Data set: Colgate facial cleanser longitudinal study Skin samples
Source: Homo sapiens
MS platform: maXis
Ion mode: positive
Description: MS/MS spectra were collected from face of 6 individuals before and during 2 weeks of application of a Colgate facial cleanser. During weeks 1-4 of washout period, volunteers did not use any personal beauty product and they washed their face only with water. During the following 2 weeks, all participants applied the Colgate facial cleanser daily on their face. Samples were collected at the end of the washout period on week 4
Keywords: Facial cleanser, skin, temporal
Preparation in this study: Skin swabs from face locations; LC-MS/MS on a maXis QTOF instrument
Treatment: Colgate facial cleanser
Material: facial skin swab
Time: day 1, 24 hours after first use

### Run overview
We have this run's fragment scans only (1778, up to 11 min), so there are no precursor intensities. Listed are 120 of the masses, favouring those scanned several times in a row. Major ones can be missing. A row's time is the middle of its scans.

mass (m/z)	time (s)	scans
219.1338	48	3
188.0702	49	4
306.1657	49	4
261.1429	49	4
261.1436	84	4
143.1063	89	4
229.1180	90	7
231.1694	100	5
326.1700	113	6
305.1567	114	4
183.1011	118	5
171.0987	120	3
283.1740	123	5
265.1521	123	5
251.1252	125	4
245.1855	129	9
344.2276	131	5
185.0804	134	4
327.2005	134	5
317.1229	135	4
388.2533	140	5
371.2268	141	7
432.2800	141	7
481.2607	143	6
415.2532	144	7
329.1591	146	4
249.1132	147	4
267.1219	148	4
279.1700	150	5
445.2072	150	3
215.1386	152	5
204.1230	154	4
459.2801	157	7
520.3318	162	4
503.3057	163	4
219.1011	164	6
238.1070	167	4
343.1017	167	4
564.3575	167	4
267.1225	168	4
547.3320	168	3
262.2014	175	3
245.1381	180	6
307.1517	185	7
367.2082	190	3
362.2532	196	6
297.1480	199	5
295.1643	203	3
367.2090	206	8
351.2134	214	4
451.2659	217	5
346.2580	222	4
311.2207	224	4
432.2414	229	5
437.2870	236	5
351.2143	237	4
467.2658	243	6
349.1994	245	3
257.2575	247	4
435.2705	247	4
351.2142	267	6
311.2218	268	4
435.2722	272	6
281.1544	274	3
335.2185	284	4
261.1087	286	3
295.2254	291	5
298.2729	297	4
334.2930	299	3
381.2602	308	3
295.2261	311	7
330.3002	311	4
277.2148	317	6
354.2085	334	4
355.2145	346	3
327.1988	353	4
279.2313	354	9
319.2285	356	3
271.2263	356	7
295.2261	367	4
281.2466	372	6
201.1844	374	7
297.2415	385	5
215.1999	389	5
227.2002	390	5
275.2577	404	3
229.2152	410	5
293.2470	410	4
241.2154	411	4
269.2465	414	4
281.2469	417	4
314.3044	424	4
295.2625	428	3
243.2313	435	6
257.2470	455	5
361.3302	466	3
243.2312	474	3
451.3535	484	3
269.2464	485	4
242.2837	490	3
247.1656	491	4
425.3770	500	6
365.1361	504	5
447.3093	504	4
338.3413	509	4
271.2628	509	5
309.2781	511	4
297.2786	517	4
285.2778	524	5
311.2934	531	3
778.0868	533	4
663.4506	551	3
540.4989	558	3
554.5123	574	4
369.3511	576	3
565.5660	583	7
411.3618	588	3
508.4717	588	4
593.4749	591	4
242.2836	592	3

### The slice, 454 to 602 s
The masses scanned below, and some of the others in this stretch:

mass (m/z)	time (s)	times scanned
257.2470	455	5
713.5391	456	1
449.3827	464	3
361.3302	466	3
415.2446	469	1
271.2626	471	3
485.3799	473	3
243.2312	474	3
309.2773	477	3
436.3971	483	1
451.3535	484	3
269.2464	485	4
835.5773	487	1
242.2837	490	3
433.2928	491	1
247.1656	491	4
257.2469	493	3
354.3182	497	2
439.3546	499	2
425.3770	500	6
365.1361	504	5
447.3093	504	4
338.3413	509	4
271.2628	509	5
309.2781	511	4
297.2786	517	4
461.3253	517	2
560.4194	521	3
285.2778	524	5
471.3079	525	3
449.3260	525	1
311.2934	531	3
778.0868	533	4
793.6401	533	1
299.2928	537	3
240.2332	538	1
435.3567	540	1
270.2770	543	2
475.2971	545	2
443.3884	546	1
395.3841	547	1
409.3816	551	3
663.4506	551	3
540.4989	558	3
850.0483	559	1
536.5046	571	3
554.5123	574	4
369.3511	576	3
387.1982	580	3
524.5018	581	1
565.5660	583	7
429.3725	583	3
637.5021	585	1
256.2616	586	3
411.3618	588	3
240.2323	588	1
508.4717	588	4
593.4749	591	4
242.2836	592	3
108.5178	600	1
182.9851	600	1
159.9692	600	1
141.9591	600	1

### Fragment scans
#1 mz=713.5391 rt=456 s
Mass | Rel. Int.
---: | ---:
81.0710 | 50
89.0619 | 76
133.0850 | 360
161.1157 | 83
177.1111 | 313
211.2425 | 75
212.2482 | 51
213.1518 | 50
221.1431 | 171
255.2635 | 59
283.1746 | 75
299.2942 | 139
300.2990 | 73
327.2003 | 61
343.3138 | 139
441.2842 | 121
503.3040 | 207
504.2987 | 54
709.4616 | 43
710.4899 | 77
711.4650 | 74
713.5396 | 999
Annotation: Tentative composition C37H77O12+. Class: Organooxygen compounds.
Ranked candidates for C37H76O12 [M+H]+:
  0.37 CCCCCCCCCCCCCCCOCCOCCOCCOCCOCCOCCOCCOCCOCCOCCOCCO
  0.08 CCCCCCCCOC(C)(COCCOCCOCCOCCOCCOCCOCCOCCOCCO)OCCCCCCCC
  0.55 other
Peaks:
  713.5396 = C37H77O12+ precursor
  503.3040 = C22H47O12+
  327.2003 = C14H31O8+
  299.2942 = C19H39O2+
  283.1746 = C12H27O7+
  211.2425 = C15H31+
  177.1111 = C8H17O4+
  161.1157 = C8H17O3+
  133.0850 = C6H13O3+
  81.0710 = C6H9+

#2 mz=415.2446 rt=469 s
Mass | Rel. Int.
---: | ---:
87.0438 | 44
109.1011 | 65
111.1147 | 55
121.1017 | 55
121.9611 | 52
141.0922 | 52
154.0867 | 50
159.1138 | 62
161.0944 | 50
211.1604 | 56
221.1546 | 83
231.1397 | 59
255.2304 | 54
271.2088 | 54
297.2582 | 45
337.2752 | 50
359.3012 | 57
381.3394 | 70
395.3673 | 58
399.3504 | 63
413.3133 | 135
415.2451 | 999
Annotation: Small ions: 121.1017 C9H13+, 109.1011 C8H13+, 87.0438 C4H7O2+. Formula: undetermined. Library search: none.

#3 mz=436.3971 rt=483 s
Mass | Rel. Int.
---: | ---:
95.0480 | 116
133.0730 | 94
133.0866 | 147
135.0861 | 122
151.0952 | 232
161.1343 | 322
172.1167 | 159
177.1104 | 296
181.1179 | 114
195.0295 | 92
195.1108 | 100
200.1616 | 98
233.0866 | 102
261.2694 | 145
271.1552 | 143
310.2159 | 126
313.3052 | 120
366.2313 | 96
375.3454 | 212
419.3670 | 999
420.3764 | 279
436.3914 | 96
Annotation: Tentative composition C24H54NO5+. A better scan would help confirm this.

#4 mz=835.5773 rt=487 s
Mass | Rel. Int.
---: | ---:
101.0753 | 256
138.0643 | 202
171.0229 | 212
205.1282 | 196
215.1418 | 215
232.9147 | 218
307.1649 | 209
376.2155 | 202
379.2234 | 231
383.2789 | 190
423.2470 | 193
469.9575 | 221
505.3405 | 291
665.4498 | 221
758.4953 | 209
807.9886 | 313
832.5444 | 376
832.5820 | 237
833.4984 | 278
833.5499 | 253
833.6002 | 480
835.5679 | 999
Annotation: Tentative composition C42H84NaO14+. This ion alone may not settle the call.

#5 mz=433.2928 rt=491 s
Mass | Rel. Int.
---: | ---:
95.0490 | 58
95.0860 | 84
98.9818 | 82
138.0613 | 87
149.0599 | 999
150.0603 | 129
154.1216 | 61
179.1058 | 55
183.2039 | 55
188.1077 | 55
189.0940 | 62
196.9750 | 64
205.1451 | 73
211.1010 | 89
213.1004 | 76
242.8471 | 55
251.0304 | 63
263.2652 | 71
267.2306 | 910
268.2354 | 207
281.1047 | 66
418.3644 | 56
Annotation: Tentative composition C26H41O5+. This ion alone may not settle the call.
Peaks:
  267.2306 = C17H31O2+
  179.1058 = C11H15O2+
  149.0599 = C9H9O2+
  95.0860 = C7H11+
  95.0490 = C6H7O+

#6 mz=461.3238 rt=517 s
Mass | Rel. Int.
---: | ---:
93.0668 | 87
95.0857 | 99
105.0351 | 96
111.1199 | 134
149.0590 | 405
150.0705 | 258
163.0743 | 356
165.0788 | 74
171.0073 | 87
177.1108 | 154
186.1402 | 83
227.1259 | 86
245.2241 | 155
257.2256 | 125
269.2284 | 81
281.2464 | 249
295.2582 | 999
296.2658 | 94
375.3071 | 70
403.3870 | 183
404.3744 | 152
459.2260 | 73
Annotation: Small ions: 95.0857 C7H11+. Formula: undetermined. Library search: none.

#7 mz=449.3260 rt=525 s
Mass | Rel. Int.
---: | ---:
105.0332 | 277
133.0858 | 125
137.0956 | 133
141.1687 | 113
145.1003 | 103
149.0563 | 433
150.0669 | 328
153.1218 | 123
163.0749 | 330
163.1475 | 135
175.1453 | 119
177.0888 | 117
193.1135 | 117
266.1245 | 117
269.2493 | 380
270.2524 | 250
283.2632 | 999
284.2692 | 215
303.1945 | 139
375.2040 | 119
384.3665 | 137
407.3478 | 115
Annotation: Tentative composition C27H45O5+.
Peaks:
  303.1945 = C19H27O3+
  283.2632 = C18H35O2+
  269.2493 = C17H33O2+
  163.1475 = C12H19+
  163.0749 = C10H11O2+
  145.1003 = C11H13+
  137.0956 = C9H13O+
  105.0332 = C7H5O+

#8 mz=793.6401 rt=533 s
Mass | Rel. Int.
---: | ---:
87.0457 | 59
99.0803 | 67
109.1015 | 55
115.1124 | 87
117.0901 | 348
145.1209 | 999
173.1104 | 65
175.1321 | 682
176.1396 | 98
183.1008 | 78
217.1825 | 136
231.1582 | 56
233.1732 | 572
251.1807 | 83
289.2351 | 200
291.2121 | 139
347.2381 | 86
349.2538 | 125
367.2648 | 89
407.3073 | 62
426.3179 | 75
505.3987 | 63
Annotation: Small ions: 115.1124 C7H15O+, 109.1015 C8H13+. Formula: undetermined. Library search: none.

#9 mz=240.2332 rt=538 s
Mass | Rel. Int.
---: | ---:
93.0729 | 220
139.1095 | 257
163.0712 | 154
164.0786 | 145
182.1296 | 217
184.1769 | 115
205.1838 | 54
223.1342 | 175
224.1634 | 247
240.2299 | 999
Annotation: Tentative composition C15H30NO+. A better scan would help confirm this. Some main peaks are unassigned, so the spectrum may be mixed.

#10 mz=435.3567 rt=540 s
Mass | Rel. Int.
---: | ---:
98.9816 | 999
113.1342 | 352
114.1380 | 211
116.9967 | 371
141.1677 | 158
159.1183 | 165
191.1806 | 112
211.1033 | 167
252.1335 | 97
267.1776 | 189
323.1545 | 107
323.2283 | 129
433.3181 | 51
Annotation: Likely formula C24H51O4P ([M+H]+, ion C24H52O4P+). Some main peaks are unassigned, so the spectrum may be mixed.

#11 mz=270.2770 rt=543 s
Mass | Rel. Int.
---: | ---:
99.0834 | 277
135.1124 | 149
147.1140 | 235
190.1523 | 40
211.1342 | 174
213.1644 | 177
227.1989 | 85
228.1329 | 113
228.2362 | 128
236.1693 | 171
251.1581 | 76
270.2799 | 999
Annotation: Tentative composition C17H36NO+. A better scan would help confirm this. Some main peaks are unassigned, so the spectrum may be mixed.

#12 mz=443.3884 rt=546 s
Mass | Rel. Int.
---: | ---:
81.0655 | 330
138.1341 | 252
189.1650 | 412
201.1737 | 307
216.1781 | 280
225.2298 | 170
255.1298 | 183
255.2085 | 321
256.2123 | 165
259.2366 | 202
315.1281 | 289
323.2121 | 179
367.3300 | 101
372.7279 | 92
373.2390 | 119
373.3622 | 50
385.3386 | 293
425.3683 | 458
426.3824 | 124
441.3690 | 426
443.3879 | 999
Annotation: Ion formula C30H51O2+; adduct and structure open. A better scan would help confirm this. Some main peaks are unassigned, so the spectrum may be mixed.

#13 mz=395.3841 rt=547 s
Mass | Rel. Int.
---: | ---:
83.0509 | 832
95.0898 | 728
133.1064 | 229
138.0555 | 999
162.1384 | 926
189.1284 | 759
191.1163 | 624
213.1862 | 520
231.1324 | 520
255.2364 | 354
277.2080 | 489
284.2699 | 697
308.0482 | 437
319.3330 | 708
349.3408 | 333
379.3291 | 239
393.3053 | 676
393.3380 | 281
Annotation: Losses from the precursor: C2H6O to 349.3408. Small ions: 138.0555 C7H8NO2+. Formula: undetermined. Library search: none.

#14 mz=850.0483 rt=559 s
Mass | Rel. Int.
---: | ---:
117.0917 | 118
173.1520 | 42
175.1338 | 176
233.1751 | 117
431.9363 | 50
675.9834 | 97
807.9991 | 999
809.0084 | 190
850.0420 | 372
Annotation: Losses from the precursor: C3H6 to 807.9991. Small ions: 117.0917 C6H13O2+. Formula: undetermined. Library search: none.

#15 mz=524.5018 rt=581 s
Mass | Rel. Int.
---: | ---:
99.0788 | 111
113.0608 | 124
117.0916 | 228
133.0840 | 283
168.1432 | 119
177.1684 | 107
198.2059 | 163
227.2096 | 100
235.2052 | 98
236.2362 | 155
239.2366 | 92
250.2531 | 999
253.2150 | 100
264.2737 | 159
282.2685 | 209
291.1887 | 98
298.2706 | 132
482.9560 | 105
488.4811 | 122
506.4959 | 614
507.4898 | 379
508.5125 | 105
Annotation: Likely formula C33H65NO3 ([M+H]+, ion C33H66NO3+). Class: Sphingolipids.
Peaks:
  506.4959 = C33H64NO2+ (H2O lost)
  488.4811 = C33H62NO+ (2 H2O lost)
  253.2150 = C16H29O2+
  250.2531 = C17H32N+
  239.2366 = C16H31O+
  236.2362 = C16H30N+
  235.2052 = C16H27O+
  117.0916 = C6H13O2+
  113.0608 = C6H9O2+

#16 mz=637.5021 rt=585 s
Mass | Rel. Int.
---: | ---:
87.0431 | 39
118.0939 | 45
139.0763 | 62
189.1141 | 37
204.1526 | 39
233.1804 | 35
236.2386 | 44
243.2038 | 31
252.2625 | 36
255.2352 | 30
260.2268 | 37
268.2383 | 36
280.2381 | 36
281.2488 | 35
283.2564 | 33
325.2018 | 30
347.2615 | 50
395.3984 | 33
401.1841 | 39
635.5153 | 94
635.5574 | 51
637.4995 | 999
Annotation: Small ions: 87.0431 C4H7O2+. Formula: undetermined. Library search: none.

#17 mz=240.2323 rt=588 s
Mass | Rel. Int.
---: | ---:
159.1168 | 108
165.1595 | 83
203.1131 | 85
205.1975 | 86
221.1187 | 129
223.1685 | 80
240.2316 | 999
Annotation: Tentative composition C15H30NO+. A better scan would help confirm this.

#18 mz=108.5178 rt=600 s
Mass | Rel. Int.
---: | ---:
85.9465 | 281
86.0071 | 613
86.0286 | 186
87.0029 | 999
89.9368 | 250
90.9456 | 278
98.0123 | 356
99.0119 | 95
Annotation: Likely inorganic or metal-containing ion. A better scan would help confirm this.

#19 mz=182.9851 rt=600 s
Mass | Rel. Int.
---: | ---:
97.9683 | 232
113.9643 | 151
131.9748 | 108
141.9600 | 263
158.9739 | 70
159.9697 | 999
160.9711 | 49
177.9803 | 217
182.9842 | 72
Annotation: Likely inorganic or metal-containing ion.

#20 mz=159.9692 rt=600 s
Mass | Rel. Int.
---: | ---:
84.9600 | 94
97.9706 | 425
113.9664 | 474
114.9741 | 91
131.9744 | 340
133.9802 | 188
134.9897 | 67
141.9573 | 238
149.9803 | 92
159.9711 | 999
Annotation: Likely inorganic or metal-containing ion.

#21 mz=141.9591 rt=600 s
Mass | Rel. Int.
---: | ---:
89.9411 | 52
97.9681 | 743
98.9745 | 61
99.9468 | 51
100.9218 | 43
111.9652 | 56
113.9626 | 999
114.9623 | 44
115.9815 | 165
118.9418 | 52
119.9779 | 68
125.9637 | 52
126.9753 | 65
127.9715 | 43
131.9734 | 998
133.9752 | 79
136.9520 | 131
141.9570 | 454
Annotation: Likely inorganic or metal-containing ion.

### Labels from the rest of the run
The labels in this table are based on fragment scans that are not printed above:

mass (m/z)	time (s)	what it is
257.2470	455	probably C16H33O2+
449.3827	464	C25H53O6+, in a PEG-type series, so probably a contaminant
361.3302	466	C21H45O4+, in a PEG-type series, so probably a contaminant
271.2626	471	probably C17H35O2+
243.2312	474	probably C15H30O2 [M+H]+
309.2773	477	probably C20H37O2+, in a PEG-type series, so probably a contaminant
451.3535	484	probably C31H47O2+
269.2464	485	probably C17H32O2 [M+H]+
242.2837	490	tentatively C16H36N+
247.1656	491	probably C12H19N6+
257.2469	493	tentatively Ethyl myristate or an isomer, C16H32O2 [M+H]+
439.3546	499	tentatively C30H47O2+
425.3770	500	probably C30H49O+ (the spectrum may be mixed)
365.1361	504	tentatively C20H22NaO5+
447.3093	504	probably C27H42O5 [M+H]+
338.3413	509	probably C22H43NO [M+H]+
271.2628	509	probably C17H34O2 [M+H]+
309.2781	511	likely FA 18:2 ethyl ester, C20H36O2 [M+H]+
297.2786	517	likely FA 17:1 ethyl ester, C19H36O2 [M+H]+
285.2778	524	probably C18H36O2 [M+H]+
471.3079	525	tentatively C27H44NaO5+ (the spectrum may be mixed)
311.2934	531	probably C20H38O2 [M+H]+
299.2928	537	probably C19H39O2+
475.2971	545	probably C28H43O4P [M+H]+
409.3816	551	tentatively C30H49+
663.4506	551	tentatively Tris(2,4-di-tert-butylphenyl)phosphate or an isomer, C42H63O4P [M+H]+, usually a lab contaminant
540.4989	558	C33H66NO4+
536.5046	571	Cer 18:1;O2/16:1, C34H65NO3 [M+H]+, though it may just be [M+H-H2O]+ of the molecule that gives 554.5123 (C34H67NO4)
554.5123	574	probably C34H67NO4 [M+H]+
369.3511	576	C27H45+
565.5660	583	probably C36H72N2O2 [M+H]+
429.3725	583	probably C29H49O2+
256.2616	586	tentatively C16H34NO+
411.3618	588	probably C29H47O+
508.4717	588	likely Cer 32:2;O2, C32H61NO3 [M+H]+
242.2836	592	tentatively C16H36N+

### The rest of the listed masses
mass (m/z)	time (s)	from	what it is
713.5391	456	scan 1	tentatively C37H77O12+
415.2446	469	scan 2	unlabelled
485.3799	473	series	likely a PEG-type polymer or detergent, one of a series 44.026 Da apart in neutral mass
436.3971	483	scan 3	tentatively C24H54NO5+
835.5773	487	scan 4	tentatively C42H84NaO14+
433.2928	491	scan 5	tentatively C26H41O5+
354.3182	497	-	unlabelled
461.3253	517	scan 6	unlabelled
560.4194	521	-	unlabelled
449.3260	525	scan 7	tentatively C27H45O5+
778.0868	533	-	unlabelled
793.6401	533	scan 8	unlabelled
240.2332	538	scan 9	tentatively C15H30NO+ (the spectrum may be mixed)
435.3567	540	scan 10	probably C24H51O4P [M+H]+ (the spectrum may be mixed)
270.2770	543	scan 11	tentatively C17H36NO+ (the spectrum may be mixed)
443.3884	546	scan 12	probably C30H51O2+ (the spectrum may be mixed)
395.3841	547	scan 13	unlabelled
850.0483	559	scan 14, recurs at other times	unlabelled (perhaps background, or a peak's tail)
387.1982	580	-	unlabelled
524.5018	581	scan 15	probably C33H65NO3 [M+H]+
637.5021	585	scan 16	unlabelled
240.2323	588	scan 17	tentatively C15H30NO+
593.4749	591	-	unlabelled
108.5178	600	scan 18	probably an inorganic or metal-containing ion
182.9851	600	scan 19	probably an inorganic or metal-containing ion
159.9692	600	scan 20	probably an inorganic or metal-containing ion
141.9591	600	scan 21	probably an inorganic or metal-containing ion